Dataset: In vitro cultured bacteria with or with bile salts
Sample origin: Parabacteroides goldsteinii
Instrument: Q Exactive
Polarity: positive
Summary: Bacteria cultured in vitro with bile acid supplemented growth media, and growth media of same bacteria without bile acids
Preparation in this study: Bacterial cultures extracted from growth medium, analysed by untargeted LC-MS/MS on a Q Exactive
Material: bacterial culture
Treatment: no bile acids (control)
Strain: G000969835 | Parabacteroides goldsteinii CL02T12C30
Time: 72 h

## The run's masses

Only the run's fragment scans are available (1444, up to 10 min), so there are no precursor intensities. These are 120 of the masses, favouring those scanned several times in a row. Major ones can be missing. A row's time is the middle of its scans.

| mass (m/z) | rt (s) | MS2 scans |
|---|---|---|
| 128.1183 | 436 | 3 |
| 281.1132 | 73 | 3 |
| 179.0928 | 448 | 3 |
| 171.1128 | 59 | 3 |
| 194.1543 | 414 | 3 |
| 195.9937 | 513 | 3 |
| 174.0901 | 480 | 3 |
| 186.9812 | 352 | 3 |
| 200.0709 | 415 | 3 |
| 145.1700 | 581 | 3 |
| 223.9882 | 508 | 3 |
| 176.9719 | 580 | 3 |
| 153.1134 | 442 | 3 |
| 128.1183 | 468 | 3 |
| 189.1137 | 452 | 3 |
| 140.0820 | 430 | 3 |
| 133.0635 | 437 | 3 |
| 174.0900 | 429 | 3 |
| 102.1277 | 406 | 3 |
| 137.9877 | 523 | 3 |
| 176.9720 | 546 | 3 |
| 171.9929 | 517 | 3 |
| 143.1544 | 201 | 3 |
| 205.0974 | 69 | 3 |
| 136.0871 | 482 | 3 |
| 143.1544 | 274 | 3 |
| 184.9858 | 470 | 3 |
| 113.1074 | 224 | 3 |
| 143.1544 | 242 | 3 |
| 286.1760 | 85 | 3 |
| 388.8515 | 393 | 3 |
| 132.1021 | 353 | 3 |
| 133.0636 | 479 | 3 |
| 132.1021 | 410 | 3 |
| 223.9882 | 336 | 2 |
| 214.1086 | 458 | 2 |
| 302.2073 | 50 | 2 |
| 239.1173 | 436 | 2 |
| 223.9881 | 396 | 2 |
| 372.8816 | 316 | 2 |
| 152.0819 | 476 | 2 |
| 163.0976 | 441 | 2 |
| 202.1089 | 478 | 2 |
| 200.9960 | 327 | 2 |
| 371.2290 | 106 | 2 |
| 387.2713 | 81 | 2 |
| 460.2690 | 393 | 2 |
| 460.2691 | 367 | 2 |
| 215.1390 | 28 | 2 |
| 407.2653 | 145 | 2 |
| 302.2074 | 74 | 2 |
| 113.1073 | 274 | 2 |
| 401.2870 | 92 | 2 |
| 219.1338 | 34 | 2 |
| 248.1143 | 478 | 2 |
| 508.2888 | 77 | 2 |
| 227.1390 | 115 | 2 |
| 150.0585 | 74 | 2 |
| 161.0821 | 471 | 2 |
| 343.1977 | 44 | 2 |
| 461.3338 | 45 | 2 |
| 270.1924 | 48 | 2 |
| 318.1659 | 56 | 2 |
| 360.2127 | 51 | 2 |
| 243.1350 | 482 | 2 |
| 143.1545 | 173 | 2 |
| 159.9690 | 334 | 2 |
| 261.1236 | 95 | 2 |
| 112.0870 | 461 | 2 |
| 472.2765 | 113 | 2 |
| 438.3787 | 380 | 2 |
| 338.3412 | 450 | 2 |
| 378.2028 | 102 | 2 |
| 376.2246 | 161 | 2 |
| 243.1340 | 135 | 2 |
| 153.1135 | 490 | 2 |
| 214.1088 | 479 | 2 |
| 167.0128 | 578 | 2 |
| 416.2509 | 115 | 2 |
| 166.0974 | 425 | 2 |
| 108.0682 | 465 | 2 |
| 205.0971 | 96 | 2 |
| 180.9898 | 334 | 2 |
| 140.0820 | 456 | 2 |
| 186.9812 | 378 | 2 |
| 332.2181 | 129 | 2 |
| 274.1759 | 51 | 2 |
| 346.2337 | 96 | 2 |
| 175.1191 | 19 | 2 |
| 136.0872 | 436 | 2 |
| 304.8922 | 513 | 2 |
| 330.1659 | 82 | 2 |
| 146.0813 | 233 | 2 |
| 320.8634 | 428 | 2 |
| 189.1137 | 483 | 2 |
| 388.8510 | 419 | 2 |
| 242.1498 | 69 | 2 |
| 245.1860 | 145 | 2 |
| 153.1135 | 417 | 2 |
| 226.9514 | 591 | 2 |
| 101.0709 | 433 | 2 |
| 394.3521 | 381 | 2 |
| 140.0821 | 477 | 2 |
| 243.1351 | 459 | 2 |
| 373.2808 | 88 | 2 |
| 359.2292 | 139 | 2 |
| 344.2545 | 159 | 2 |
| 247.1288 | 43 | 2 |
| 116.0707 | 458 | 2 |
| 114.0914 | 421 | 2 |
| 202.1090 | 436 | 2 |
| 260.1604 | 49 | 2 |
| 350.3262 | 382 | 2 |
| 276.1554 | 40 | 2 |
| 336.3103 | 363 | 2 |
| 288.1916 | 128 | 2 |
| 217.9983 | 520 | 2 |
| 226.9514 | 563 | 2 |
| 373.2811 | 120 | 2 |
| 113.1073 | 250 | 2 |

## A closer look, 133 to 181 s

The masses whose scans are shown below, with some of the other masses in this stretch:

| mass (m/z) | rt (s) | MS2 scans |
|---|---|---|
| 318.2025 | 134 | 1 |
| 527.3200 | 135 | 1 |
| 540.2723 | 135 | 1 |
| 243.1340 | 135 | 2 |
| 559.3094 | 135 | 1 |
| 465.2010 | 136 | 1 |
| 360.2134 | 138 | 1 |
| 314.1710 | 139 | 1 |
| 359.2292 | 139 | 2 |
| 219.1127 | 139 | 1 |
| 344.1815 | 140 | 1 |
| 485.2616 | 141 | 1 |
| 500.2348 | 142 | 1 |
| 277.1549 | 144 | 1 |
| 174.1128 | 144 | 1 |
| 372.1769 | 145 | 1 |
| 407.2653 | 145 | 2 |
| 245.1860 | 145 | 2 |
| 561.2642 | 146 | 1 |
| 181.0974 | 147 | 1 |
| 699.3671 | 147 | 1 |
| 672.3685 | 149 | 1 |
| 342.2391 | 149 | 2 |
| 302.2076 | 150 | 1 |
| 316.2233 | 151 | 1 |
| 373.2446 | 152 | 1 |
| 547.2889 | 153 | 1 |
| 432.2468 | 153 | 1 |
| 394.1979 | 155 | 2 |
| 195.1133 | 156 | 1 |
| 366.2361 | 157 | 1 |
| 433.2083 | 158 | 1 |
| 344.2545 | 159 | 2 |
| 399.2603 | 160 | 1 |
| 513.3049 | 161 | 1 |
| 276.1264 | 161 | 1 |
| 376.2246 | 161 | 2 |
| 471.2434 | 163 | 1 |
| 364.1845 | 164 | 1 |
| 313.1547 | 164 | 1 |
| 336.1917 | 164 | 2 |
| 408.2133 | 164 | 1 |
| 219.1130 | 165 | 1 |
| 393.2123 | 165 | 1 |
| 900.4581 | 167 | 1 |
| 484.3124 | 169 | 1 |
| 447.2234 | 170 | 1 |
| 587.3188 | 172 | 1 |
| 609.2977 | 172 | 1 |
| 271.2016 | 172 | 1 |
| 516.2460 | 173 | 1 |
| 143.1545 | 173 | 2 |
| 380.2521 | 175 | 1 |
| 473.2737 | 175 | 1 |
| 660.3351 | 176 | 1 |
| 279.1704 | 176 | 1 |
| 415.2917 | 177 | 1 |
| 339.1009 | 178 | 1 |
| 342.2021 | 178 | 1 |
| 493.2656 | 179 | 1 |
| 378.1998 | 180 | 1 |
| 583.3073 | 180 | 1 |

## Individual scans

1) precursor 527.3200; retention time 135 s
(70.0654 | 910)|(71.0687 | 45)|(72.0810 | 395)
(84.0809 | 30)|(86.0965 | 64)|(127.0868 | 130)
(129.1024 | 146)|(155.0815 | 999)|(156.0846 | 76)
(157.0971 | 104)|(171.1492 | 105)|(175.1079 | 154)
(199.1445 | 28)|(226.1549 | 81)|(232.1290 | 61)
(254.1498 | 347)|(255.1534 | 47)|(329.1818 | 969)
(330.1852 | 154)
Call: Ion formula C24H48KN4O6+; adduct and structure open. Another ion of the same compound would help confirm this.
Annotated peaks: 329.1818 C14H25N4O5+; 254.1498 C12H20N3O3+; 232.1290 C9H18N3O4+; 226.1549 C11H20N3O2+; 175.1079 C7H15N2O3+; 171.1492 C9H19N2O+; 157.0971 C7H13N2O2+; 155.0815 C7H11N2O2+; 129.1024 C6H13N2O+; 127.0868 C6H11N2O+; 86.0965 C5H12N+; 72.0810 C4H10N+; 70.0654 C4H8N+

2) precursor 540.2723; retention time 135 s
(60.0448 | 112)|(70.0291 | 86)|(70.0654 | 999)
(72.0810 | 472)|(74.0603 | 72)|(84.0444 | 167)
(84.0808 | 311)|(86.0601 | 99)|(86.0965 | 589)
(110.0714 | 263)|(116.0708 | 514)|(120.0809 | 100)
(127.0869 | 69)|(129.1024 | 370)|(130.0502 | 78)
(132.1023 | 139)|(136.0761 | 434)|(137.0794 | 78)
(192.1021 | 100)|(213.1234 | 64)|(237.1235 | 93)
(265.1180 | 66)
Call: Fragments with one fitting formula: 136.0761 C8H10NO+, 132.1023 C6H14NO2+, 130.0502 C5H8NO3+, 129.1024 C6H13N2O+, 127.0869 C6H11N2O+, 120.0809 C8H10N+, 116.0708 C5H10NO2+, 110.0714 C5H8N3+, 86.0965 C5H12N+, 86.0601 C4H8NO+, 84.0808 C5H10N+, 84.0444 C4H6NO+, 74.0603 C3H8NO+, 72.0810 C4H10N+, 70.0654 C4H8N+, 70.0291 C3H4NO+, 60.0448 C2H6NO+. Possible markers: 136.0761 (tyrosine immonium), 110.0714 (histidine immonium), 86.0965 (leucine or isoleucine immonium).

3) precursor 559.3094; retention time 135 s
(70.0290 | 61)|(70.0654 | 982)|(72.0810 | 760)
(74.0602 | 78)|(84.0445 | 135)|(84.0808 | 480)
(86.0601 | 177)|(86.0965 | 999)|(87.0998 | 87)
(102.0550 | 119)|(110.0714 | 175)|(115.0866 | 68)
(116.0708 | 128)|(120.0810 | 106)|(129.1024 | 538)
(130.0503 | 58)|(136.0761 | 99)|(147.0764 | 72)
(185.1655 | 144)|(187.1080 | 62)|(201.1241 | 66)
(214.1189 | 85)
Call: Tentative composition C24H43N6O9+. Another ion of the same compound would help confirm this.
Annotated peaks: 214.1189 C9H16N3O3+; 201.1241 C9H17N2O3+; 187.1080 C8H15N2O3+; 185.1655 C10H21N2O+; 147.0764 C5H11N2O3+; 136.0761 C8H10NO+; 130.0503 C5H8NO3+; 129.1024 C6H13N2O+; 120.0810 C8H10N+; 116.0708 C5H10NO2+; 115.0866 C5H11N2O+; 110.0714 C5H8N3+; 102.0550 C4H8NO2+; 86.0965 C5H12N+; 86.0601 C4H8NO+; 84.0808 C5H10N+; 84.0445 C4H6NO+; 74.0602 C3H8NO+; 72.0810 C4H10N+; 70.0654 C4H8N+; 70.0290 C3H4NO+

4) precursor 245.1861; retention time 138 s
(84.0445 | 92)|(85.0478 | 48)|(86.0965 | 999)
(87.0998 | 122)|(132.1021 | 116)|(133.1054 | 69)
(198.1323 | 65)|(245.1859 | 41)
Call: Likely Leucylleucine, CC(C)CC(N)C(=O)NC(CC(C)C)C(=O)O or a close isomer (C12H24N2O3, [M+H]+). Class: Carboxylic acids and derivatives.
Candidates for C12H24N2O3 [M+H]+, with the chance of each: Leucylleucine, CC(C)CC(N)C(=O)NC(CC(C)C)C(=O)O, p=0.23; H-Leu-Ile-OH, CCC(C)C(NC(=O)C(N)CC(C)C)C(=O)O, p=0.11; H-Ile-Leu-OH, CCC(C)C(N)C(=O)NC(CC(C)C)C(=O)O, p=0.06; Isoleucylisoleucine, CCC(C)C(N)C(=O)NC(C(=O)O)C(C)CC, p=0.03; something else, p=0.57
Annotated peaks: 245.1859 C12H25N2O3+ (precursor); 132.1021 C6H14NO2+; 86.0965 C5H12N+; 84.0445 C4H6NO+

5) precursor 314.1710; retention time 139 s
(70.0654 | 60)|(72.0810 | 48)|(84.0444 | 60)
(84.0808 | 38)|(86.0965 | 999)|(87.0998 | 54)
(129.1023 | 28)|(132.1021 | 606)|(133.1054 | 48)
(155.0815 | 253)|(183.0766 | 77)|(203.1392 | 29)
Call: Ion C14H24N3O5+, likely [M+H]+ of C14H23N3O5; structure open.
Candidates for C14H23N3O5 [M+H]+, with the chance of each: CCC(C)C(NC(=O)C(C)NC(=O)C1CCC(=O)N1)C(=O)O (in silico), p=0.08; CC(C)CC(NC(=O)C(C)NC(=O)C1CCC(=O)N1)C(=O)O (in silico), p=0.03; something else, p=0.89
Annotated peaks: 183.0766 C8H11N2O3+; 155.0815 C7H11N2O2+; 132.1021 C6H14NO2+; 86.0965 C5H12N+; 84.0444 C4H6NO+; 72.0810 C4H10N+; 70.0654 C4H8N+

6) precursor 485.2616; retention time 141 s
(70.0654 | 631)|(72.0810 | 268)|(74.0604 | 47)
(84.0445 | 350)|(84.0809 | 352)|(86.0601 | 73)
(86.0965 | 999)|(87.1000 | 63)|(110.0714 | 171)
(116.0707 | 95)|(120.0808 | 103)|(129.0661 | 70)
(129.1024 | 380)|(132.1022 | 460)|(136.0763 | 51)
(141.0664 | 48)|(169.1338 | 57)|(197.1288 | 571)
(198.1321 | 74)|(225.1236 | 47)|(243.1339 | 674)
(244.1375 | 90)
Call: Tentative composition C22H37N4O8+.
Annotated peaks: 243.1339 C11H19N2O4+; 225.1236 C11H17N2O3+; 197.1288 C10H17N2O2+; 169.1338 C9H17N2O+; 141.0664 C6H9N2O2+; 136.0763 C8H10NO+; 132.1022 C6H14NO2+; 129.1024 C6H13N2O+; 129.0661 C5H9N2O2+; 120.0808 C8H10N+; 116.0707 C5H10NO2+; 110.0714 C5H8N3+; 86.0965 C5H12N+; 86.0601 C4H8NO+; 84.0809 C5H10N+; 84.0445 C4H6NO+; 74.0604 C3H8NO+; 72.0810 C4H10N+; 70.0654 C4H8N+

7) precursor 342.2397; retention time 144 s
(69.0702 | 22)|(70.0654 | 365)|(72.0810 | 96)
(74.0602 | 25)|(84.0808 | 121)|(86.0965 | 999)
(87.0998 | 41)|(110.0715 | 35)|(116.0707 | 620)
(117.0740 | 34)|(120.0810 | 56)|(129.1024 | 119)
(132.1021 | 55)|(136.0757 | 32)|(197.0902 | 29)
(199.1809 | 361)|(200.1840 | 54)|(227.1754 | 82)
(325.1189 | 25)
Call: Tentatively Ile-Ile-Pro, CCC(C)C(N)C(=O)NC(C(=O)N1CCCC1C(=O)O)C(C)CC or a related isomer (C17H31N3O4, [M+H]+). Class: Carboxylic acids and derivatives.
Candidates for C17H31N3O4 [M+H]+, with the chance of each: Ile-Ile-Pro, CCC(C)C(N)C(=O)NC(C(=O)N1CCCC1C(=O)O)C(C)CC, p=0.25; Ile-Leu-Pro, CCC(C)C(N)C(=O)NC(CC(C)C)C(=O)N1CCCC1C(=O)O, p=0.08; Leu-Ile-Pro, CCC(C)C(NC(=O)C(N)CC(C)C)C(=O)N1CCCC1C(=O)O, p=0.05; Leu-Leu-Pro, CC(C)CC(N)C(=O)NC(CC(C)C)C(=O)N1CCCC1C(=O)O, p=0.05; something else, p=0.57
Annotated peaks: 227.1754 C12H23N2O2+; 199.1809 C11H23N2O+; 132.1021 C6H14NO2+; 129.1024 C6H13N2O+; 120.0810 C8H10N+; 116.0707 C5H10NO2+; 86.0965 C5H12N+; 84.0808 C5H10N+; 72.0810 C4H10N+; 70.0654 C4H8N+

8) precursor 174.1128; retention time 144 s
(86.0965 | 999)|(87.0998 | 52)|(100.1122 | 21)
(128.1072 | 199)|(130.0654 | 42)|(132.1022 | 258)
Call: [M+H]+ of N-acetyl-l-leucine (C8H15NO3); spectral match. N(C(C)=O)C(CC(C)C)C(=O)O The isomer N-Acetyl-D-allo-isoleucine (CCC(C)C(NC(C)=O)C(=O)O) fits about as well. Belongs to Organic acids and derivatives > Carboxylic acids and derivatives.
Annotated peaks: 132.1022 C6H14NO2+ loss of C2H2O; 128.1072 C7H14NO+ loss of CH2O2; 86.0965 C5H12N+ loss of C3H4O3

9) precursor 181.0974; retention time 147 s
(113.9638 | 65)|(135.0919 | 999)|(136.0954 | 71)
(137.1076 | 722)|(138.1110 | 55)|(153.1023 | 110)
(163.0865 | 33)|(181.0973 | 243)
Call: Tentative composition C9H13N2O2+.
Annotated peaks: 181.0973 C9H13N2O2+ (precursor); 153.1023 C8H13N2O+ loss of CO; 137.1076 C8H13N2+ loss of CO2; 135.0919 C8H11N2+ loss of CH2O2

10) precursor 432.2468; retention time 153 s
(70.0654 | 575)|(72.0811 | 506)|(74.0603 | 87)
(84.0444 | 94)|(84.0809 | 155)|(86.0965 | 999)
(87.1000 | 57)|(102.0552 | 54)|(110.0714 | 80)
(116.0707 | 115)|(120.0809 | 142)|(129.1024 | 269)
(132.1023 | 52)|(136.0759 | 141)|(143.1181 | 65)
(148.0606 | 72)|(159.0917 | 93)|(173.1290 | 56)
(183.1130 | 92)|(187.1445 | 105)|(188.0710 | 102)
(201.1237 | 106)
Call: Fragments with one fitting formula: 173.1290 C8H17N2O2+, 159.0917 C10H11N2+, 148.0606 C5H10NO4+, 143.1181 C7H15N2O+, 136.0759 C8H10NO+, 132.1023 C6H14NO2+, 129.1024 C6H13N2O+, 120.0809 C8H10N+, 116.0707 C5H10NO2+, 110.0714 C5H8N3+, 102.0552 C4H8NO2+, 86.0965 C5H12N+, 84.0809 C5H10N+, 84.0444 C4H6NO+, 74.0603 C3H8NO+, 72.0811 C4H10N+, 70.0654 C4H8N+. Possible markers: 86.0965 (leucine or isoleucine immonium), 84.0809 (lysine or pipecolate immonium), 70.0654 (proline immonium). Ranked ion formulas (unconfirmed): C21H35N3NaO5+, score 0.11.

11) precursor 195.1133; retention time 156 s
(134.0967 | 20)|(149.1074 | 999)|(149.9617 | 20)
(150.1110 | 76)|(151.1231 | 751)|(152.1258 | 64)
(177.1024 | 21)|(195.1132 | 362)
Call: Ion C10H15N2O2+, likely [M+H]+ of C10H14N2O2; structure open.
Annotated peaks: 195.1132 C10H15N2O2+ (precursor); 151.1231 C9H15N2+ loss of CO2; 149.1074 C9H13N2+ loss of CH2O2

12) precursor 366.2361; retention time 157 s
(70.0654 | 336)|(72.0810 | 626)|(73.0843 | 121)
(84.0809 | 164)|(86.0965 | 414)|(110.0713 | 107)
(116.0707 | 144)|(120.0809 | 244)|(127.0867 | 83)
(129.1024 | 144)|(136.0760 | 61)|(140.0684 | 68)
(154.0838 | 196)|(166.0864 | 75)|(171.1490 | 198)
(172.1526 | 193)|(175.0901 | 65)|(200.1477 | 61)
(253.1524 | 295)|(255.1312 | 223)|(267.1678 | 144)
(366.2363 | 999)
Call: Ion C17H33N3NaO4+, likely [M+Na]+ of C17H33N3O4; structure open.
Annotated peaks: 366.2363 C17H33N3NaO4+ (precursor); 267.1678 C12H24N2NaO3+ loss of C5H9NO; 255.1312 C10H20N2NaO4+; 253.1524 C11H22N2NaO3+; 171.1490 C9H19N2O+; 166.0864 C9H12NO2+; 154.0838 C6H13NNaO2+; 140.0684 C5H11NNaO2+; 136.0760 C8H10NO+; 129.1024 C6H13N2O+; 127.0867 C6H11N2O+; 120.0809 C8H10N+; 116.0707 C5H10NO2+; 110.0713 C5H8N3+; 86.0965 C5H12N+; 84.0809 C5H10N+; 72.0810 C4H10N+; 70.0654 C4H8N+

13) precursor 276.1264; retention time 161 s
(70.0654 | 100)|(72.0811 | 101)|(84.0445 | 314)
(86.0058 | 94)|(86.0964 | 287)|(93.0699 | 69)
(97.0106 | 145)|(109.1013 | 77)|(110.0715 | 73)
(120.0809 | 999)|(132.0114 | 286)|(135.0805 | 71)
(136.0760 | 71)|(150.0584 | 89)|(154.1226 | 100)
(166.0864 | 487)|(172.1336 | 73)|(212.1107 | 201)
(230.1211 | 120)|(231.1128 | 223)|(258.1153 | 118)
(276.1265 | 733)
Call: Ion C12H22NO4S+, likely [M+H]+ of C12H21NO4S; structure open. Class: Carboxylic acids and derivatives.
Candidates for C12H21NO4S [M+H]+, with the chance of each: 2-(7-carboxyheptyl)-1,3-thiazolidine-4-carboxylic acid, O=C(O)CCCCCCCC1NC(C(=O)O)CS1, p=0.16; something else, p=0.84
Annotated peaks: 276.1265 C12H22NO4S+ (precursor); 258.1153 C12H20NO3S+ loss of H2O; 230.1211 C11H20NO2S+ loss of CH2O2; 212.1107 C11H18NOS+ loss of CH2O2 + H2O; 172.1336 C9H18NO2+; 166.0864 C9H12NO2+; 154.1226 C9H16NO+; 150.0584 C5H12NO2S+; 136.0760 C8H10NO+; 135.0805 C9H11O+; 132.0114 C4H6NO2S+; 120.0809 C8H10N+; 109.1013 C8H13+; 97.0106 C5H5S+; 93.0699 C7H9+; 86.0964 C5H12N+; 86.0058 C3H4NS+; 84.0445 C4H6NO+; 72.0811 C4H10N+; 70.0654 C4H8N+

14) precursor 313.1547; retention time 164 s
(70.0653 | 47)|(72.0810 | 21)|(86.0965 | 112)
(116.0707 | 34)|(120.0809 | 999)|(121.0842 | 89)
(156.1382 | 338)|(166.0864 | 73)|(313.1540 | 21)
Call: Likely Phe-Phe, NC(Cc1ccccc1)C(=O)NC(Cc1ccccc1)C(=O)O or a close isomer (C18H20N2O3, [M+H]+). Class: Carboxylic acids and derivatives.
Annotated peaks: 313.1540 C18H21N2O3+ (precursor); 166.0864 C9H12NO2+; 120.0809 C8H10N+; 86.0965 C5H12N+; 70.0653 C4H8N+

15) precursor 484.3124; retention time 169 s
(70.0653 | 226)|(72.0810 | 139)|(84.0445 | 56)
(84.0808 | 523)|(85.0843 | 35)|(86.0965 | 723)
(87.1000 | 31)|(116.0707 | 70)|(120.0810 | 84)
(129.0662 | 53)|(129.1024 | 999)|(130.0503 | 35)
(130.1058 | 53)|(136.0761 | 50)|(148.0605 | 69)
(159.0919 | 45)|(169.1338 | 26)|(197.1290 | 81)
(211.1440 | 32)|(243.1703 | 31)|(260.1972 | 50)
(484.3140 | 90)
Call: Ion formula C23H42N5O6+; adduct and structure open.
Annotated peaks: 484.3140 C23H42N5O6+ (precursor); 260.1972 C12H26N3O3+; 197.1290 C10H17N2O2+; 159.0919 C10H11N2+; 148.0605 C5H10NO4+; 136.0761 C8H10NO+; 129.1024 C6H13N2O+; 129.0662 C5H9N2O2+; 120.0810 C8H10N+; 116.0707 C5H10NO2+; 86.0965 C5H12N+; 84.0808 C5H10N+; 84.0445 C4H6NO+; 72.0810 C4H10N+; 70.0653 C4H8N+

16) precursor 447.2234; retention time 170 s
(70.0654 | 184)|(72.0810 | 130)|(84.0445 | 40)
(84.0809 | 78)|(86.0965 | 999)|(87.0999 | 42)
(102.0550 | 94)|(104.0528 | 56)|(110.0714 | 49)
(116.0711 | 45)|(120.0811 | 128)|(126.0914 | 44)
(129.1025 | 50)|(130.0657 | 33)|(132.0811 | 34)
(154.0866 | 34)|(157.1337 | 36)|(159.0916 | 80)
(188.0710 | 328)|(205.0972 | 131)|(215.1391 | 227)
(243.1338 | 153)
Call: Tentatively CCC(C)C(NC(=O)C(N)CCC(=O)O)C(=O)NC(Cc1c[nH]c2ccccc12)C(=O)O or a related isomer (C22H30N4O6, [M+H]+). Class: Polypeptides.
Annotated peaks: 243.1338 C11H19N2O4+; 215.1391 C10H19N2O3+; 205.0972 C11H13N2O2+; 188.0710 C11H10NO2+; 159.0916 C10H11N2+; 129.1025 C6H13N2O+; 126.0914 C7H12NO+; 120.0811 C8H10N+; 116.0711 C5H10NO2+; 110.0714 C5H8N3+; 102.0550 C4H8NO2+; 86.0965 C5H12N+; 84.0809 C5H10N+; 72.0810 C4H10N+; 70.0654 C4H8N+

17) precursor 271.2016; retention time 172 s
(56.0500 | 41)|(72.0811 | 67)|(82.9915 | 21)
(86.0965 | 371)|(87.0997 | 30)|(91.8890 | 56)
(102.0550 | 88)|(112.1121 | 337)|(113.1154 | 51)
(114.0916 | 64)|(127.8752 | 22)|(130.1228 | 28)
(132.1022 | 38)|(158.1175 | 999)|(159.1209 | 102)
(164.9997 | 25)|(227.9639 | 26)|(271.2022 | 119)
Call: Ion C14H27N2O3+, likely [M+H]+ of C14H26N2O3; structure open. Class: Carboxylic acids and derivatives.
Candidates for C14H26N2O3 [M+H]+, with the chance of each: CC(C)CC(NC(C)C(=O)NC1CCCC1)C(=O)O, p=0.45; CC(C)CC(NC(C)C(=O)N1CCCCC1)C(=O)O, p=0.19; something else, p=0.36
Annotated peaks: 271.2022 C14H27N2O3+ (precursor); 158.1175 C8H16NO2+; 114.0916 C6H12NO+; 112.1121 C7H14N+; 102.0550 C4H8NO2+; 86.0965 C5H12N+; 72.0811 C4H10N+; 56.0500 C3H6N+

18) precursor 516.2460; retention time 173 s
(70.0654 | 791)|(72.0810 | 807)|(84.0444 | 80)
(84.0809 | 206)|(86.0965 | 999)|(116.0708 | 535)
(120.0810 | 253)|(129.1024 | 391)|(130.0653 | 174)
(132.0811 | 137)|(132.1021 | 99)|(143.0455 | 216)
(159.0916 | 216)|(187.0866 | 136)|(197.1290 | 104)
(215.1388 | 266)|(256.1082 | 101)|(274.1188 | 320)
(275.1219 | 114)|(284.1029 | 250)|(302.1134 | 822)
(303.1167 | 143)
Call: Ion C25H34N5O7+, likely [M+H]+ of C25H33N5O7; structure open. Class: Polypeptides.
Candidates for C25H33N5O7 [M+H]+, with the chance of each: CC(C)C(NC(=O)C(Cc1c[nH]c2ccccc12)NC(=O)C(N)CC(=O)O)C(=O)N1CCCC1C(=O)O (in silico), p=0.22; something else, p=0.78
Annotated peaks: 302.1134 C15H16N3O4+; 284.1029 C15H14N3O3+; 274.1188 C14H16N3O3+; 256.1082 C14H14N3O2+; 215.1388 C10H19N2O3+; 197.1290 C10H17N2O2+; 187.0866 C11H11N2O+; 159.0916 C10H11N2+; 143.0455 C5H7N2O3+; 132.1021 C6H14NO2+; 132.0811 C9H10N+; 130.0653 C9H8N+; 129.1024 C6H13N2O+; 120.0810 C8H10N+; 116.0708 C5H10NO2+; 86.0965 C5H12N+; 84.0809 C5H10N+; 84.0444 C4H6NO+; 72.0810 C4H10N+; 70.0654 C4H8N+

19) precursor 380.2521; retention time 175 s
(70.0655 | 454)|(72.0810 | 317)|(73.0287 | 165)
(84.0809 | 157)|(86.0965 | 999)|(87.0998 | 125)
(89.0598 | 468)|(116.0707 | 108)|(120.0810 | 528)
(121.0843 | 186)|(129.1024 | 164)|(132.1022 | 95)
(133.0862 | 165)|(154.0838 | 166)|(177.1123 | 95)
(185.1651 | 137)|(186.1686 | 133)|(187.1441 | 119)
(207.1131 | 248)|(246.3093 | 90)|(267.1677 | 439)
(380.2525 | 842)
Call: Ion C18H35N3NaO4+, likely [M+Na]+ of C18H35N3O4; structure open.
Annotated peaks: 380.2525 C18H35N3NaO4+ (precursor); 267.1677 C12H24N2NaO3+; 207.1131 C11H15N2O2+; 187.1441 C9H19N2O2+; 185.1651 C10H21N2O+; 154.0838 C6H13NNaO2+; 132.1022 C6H14NO2+; 129.1024 C6H13N2O+; 120.0810 C8H10N+; 116.0707 C5H10NO2+; 86.0965 C5H12N+; 84.0809 C5H10N+; 73.0287 C3H5O2+; 72.0810 C4H10N+; 70.0655 C4H8N+

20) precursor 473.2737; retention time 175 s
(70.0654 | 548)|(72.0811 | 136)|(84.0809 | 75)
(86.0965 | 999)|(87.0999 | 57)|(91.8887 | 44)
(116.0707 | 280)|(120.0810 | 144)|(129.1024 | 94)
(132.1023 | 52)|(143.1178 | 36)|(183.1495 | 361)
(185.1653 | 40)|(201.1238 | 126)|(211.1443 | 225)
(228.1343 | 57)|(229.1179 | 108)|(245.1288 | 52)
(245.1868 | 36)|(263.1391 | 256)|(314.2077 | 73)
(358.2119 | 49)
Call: Ion C25H37N4O5+, likely [M+H]+ of C25H36N4O5; structure open. Class: Polypeptides.
Candidates for C25H36N4O5 [M+H]+, with the chance of each: CCC(C)C(N)C(=O)N1CCCC1C(=O)N1CCCC1C(=O)NC(Cc1ccccc1)C(=O)O (in silico), p=0.12; CC(C)CC(N)C(=O)N1CCCC1C(=O)N1CCCC1C(=O)NC(Cc1ccccc1)C(=O)O (in silico), p=0.06; something else, p=0.82
Annotated peaks: 358.2119 C20H28N3O3+; 314.2077 C15H28N3O4+; 263.1391 C14H19N2O3+; 245.1288 C14H17N2O2+; 229.1179 C10H17N2O4+; 228.1343 C10H18N3O3+; 211.1443 C11H19N2O2+; 201.1238 C9H17N2O3+; 183.1495 C10H19N2O+; 132.1023 C6H14NO2+; 129.1024 C6H13N2O+; 120.0810 C8H10N+; 116.0707 C5H10NO2+; 86.0965 C5H12N+; 84.0809 C5H10N+; 72.0811 C4H10N+; 70.0654 C4H8N+

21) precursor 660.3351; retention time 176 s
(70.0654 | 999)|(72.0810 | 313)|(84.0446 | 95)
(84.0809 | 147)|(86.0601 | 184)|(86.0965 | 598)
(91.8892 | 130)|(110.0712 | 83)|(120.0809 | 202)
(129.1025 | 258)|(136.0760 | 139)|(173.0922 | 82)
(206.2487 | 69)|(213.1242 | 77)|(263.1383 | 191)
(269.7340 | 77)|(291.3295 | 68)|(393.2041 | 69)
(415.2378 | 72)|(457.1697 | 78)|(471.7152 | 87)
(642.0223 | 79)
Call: Tentative composition C31H46N7O9+. Another ion of the same compound would help confirm this.
Annotated peaks: 457.1697 C17H25N6O9+; 415.2378 C27H31N2O2+; 393.2041 C21H25N6O2+; 263.1383 C14H19N2O3+; 213.1242 C10H17N2O3+; 173.0922 C7H13N2O3+; 136.0760 C8H10NO+; 129.1025 C6H13N2O+; 120.0809 C8H10N+; 110.0712 C5H8N3+; 86.0965 C5H12N+; 86.0601 C4H8NO+; 84.0809 C5H10N+; 84.0446 C4H6NO+; 72.0810 C4H10N+; 70.0654 C4H8N+

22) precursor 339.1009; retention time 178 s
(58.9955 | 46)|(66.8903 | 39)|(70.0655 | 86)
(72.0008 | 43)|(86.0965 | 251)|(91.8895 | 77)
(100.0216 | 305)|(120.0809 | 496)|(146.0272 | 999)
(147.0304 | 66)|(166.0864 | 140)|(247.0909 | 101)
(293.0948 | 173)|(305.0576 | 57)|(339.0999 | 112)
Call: Ion C15H19N2O5S+, likely [M+H]+ of C15H18N2O5S; structure open. Class: Carboxylic acids and derivatives.
Candidates for C15H18N2O5S [M+H]+, with the chance of each: CC1(C(=O)NC(Cc2ccccc2)C(=O)O)NC(C(=O)O)CS1 (in silico), p=0.19; O=C(O)C(Cc1ccccc1)NC(=O)C1CSCC(C(=O)O)N1 (in silico), p=0.03; something else, p=0.78
Annotated peaks: 339.0999 C15H19N2O5S+ (precursor); 293.0948 C14H17N2O3S+ loss of CH2O2; 247.0909 C13H15N2OS+ loss of C2H4O4; 166.0864 C9H12NO2+; 146.0272 C5H8NO2S+; 120.0809 C8H10N+; 100.0216 C4H6NS+; 86.0965 C5H12N+; 70.0655 C4H8N+; 58.9955 C2H3S+

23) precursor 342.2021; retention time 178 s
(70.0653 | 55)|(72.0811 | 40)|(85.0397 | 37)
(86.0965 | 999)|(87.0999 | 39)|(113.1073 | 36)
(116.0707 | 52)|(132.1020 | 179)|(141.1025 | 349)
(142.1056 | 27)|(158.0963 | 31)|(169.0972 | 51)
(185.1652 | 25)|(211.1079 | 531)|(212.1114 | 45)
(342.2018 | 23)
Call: Tentative composition C16H28N3O5+.
Annotated peaks: 342.2018 C16H28N3O5+ (precursor); 211.1079 C10H15N2O3+; 169.0972 C8H13N2O2+; 141.1025 C7H13N2O+; 132.1020 C6H14NO2+; 116.0707 C5H10NO2+; 86.0965 C5H12N+; 70.0653 C4H8N+

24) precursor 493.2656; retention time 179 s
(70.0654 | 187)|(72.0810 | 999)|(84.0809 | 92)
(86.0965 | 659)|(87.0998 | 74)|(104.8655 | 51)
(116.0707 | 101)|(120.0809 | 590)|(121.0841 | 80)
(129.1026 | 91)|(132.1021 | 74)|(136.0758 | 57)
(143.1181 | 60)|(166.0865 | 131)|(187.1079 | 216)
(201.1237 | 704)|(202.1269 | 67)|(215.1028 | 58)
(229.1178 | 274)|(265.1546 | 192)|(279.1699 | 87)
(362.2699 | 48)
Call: Ion C24H37N4O7+, likely [M+H]+ of C24H36N4O7; structure open. Class: Polypeptides.
Annotated peaks: 362.2699 C22H36NO3+; 279.1699 C15H23N2O3+; 265.1546 C14H21N2O3+; 229.1178 C10H17N2O4+; 215.1028 C9H15N2O4+; 201.1237 C9H17N2O3+; 187.1079 C8H15N2O3+; 166.0865 C9H12NO2+; 143.1181 C7H15N2O+; 136.0758 C8H10NO+; 132.1021 C6H14NO2+; 129.1026 C6H13N2O+; 120.0809 C8H10N+; 116.0707 C5H10NO2+; 86.0965 C5H12N+; 84.0809 C5H10N+; 72.0810 C4H10N+; 70.0654 C4H8N+

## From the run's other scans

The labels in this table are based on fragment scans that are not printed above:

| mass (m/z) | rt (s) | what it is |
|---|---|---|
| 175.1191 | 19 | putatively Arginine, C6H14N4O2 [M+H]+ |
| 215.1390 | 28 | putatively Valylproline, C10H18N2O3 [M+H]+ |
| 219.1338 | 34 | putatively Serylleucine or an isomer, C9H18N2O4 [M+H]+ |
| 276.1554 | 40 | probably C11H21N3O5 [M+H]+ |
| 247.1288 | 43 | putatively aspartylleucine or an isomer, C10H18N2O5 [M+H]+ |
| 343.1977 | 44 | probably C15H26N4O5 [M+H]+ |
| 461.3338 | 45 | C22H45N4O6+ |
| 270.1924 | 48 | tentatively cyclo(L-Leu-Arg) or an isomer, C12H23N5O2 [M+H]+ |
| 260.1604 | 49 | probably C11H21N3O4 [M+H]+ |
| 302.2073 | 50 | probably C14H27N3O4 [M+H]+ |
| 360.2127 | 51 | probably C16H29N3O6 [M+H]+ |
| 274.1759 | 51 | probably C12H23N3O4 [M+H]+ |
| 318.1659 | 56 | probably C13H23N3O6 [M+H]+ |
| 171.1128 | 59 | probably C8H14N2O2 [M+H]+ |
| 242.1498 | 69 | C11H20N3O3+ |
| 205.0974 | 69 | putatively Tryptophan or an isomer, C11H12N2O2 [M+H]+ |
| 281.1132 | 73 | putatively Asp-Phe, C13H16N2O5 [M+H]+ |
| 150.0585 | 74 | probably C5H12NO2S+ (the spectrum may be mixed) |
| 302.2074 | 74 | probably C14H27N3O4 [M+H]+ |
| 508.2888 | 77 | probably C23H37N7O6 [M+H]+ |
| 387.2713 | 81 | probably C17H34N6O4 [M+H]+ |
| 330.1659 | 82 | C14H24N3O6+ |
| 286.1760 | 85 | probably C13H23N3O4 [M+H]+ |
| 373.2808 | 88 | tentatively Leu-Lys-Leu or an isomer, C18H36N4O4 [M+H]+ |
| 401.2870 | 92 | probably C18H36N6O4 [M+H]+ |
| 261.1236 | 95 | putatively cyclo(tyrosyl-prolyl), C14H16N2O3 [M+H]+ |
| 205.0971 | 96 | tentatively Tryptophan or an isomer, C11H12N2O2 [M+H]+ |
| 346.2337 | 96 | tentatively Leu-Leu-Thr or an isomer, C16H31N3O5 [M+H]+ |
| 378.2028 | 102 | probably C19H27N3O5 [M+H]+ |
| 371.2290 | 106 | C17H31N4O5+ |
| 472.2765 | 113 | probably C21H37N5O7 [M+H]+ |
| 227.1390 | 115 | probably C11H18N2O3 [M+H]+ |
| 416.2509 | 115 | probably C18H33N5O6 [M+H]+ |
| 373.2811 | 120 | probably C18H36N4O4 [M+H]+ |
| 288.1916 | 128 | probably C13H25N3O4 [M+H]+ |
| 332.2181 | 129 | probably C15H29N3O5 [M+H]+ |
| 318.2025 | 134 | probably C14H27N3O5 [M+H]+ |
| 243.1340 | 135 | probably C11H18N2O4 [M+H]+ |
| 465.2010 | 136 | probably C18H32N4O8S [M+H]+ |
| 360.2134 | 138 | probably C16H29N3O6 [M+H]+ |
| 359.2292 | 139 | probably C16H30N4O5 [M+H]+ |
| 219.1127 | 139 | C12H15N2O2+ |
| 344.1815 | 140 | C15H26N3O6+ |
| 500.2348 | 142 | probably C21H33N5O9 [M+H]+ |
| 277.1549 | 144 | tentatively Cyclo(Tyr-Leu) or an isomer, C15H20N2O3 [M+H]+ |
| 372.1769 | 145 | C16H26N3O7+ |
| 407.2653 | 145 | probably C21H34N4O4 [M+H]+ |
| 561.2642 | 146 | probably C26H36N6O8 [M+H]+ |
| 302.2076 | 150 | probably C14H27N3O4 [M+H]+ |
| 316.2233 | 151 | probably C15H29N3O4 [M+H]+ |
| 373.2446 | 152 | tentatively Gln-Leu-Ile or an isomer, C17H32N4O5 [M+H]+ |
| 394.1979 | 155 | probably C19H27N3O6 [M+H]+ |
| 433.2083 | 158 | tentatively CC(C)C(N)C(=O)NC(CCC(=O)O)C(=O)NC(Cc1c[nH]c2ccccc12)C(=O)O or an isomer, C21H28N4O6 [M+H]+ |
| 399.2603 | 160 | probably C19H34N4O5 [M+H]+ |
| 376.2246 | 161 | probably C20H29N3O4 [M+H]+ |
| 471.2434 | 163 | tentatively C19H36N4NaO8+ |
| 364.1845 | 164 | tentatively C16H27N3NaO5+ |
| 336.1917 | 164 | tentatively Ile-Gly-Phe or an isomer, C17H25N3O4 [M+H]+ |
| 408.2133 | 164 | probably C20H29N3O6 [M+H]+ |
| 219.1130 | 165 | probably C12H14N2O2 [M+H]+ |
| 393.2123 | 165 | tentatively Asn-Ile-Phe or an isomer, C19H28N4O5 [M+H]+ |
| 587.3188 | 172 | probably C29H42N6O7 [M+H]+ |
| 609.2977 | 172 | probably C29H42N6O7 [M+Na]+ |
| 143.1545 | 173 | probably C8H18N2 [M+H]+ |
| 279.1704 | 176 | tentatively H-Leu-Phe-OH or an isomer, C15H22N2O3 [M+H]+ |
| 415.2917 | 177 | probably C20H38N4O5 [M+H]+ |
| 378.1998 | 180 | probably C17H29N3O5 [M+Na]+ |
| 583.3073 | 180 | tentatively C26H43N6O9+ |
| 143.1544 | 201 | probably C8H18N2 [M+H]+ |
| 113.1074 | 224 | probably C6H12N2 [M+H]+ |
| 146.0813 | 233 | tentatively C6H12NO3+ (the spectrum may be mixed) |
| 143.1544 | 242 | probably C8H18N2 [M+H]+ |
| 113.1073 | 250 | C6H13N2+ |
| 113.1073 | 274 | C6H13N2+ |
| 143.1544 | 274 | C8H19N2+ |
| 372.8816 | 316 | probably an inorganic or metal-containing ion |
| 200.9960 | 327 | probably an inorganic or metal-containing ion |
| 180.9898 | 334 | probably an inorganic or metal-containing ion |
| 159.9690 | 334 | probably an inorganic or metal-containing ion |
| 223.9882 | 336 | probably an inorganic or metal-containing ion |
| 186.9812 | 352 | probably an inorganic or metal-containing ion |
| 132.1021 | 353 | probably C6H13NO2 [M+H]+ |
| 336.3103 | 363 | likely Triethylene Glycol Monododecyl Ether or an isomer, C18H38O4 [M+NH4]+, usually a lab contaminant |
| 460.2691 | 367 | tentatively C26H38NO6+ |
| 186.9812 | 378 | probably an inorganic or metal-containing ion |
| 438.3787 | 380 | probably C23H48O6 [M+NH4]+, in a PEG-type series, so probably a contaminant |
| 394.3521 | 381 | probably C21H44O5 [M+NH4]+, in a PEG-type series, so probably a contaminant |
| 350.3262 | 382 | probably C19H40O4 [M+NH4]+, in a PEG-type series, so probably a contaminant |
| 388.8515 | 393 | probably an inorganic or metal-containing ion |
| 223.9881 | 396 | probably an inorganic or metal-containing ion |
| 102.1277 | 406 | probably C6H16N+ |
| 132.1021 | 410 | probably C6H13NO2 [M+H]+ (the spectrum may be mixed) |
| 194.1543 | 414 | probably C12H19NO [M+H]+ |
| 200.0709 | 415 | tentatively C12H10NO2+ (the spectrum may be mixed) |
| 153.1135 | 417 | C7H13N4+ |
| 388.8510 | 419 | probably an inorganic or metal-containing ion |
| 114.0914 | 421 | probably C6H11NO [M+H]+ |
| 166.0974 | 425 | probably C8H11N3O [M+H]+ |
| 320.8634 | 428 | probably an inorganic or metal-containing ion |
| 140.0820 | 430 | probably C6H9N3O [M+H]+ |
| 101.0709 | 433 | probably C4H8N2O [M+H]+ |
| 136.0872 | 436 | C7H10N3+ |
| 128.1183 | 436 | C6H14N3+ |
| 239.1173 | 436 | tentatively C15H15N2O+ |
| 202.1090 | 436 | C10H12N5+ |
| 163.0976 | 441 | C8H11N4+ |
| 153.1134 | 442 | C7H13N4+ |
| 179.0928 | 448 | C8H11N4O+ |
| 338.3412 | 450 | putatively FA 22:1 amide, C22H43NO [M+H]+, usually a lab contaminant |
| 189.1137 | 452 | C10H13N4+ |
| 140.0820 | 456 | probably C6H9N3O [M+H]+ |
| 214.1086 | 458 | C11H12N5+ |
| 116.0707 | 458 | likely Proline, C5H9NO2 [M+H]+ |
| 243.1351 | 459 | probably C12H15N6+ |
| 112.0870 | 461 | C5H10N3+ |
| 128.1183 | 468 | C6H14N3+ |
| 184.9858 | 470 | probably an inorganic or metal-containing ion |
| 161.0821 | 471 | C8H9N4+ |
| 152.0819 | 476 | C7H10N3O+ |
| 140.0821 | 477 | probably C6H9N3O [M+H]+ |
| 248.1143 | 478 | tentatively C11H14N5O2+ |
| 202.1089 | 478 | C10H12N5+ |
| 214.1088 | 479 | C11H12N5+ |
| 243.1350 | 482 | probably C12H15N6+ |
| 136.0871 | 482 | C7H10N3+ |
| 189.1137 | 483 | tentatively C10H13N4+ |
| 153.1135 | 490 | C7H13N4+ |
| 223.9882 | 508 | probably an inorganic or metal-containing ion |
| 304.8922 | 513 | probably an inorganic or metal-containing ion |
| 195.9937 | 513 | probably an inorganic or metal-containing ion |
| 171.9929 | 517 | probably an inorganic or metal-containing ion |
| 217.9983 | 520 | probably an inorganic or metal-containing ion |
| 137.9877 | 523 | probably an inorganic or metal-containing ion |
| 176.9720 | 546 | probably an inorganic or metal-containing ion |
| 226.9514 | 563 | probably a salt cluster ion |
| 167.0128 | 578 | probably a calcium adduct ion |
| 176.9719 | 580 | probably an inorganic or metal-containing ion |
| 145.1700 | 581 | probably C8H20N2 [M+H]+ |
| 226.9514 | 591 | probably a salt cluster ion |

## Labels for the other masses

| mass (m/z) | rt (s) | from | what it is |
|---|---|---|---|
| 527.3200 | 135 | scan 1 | probably C24H48KN4O6+ |
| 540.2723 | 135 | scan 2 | unlabelled |
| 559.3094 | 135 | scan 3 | tentatively C24H43N6O9+ |
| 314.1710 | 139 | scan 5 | probably C14H23N3O5 [M+H]+ |
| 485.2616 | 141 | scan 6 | tentatively C22H37N4O8+ |
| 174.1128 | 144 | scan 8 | putatively N-acetyl-l-leucine or an isomer, C8H15NO3 [M+H]+ |
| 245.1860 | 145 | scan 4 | likely Leucylleucine or an isomer, C12H24N2O3 [M+H]+ |
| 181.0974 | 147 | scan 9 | tentatively C9H13N2O2+ |
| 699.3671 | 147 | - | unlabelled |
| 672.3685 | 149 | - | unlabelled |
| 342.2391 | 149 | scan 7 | tentatively Ile-Ile-Pro or an isomer, C17H31N3O4 [M+H]+ |
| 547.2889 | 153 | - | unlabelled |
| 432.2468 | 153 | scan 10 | unlabelled |
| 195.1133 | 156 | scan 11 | probably C10H14N2O2 [M+H]+ |
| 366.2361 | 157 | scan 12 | probably C17H33N3O4 [M+Na]+ |
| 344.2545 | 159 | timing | probably [M+H]+ of the molecule that gives 366.2361 (C17H33N3O4) |
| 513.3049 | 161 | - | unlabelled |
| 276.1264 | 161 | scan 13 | probably C12H21NO4S [M+H]+ |
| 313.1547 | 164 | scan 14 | likely Phe-Phe or an isomer, C18H20N2O3 [M+H]+ |
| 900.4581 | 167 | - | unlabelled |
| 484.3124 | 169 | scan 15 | C23H42N5O6+ |
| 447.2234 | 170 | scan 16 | tentatively CCC(C)C(NC(=O)C(N)CCC(=O)O)C(=O)NC(Cc1c[nH]c2ccccc12)C(=O)O or an isomer, C22H30N4O6 [M+H]+ |
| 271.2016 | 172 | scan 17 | probably C14H26N2O3 [M+H]+ |
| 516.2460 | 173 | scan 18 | probably C25H33N5O7 [M+H]+ |
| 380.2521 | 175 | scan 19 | probably C18H35N3O4 [M+Na]+ |
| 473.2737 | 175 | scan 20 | probably C25H36N4O5 [M+H]+ |
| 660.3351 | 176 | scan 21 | tentatively C31H46N7O9+ |
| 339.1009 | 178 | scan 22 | probably C15H18N2O5S [M+H]+ |
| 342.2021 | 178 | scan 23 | tentatively C16H28N3O5+ |
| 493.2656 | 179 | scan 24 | probably C24H36N4O7 [M+H]+ |
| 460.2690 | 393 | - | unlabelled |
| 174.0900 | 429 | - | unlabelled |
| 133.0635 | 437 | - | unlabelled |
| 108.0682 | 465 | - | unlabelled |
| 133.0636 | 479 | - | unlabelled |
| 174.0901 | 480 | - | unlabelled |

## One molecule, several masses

- At 157 s, 2 masses probably come from one molecule, C17H33N3O4: 366.2361 [M+Na]+ and 344.2545 [M+H]+.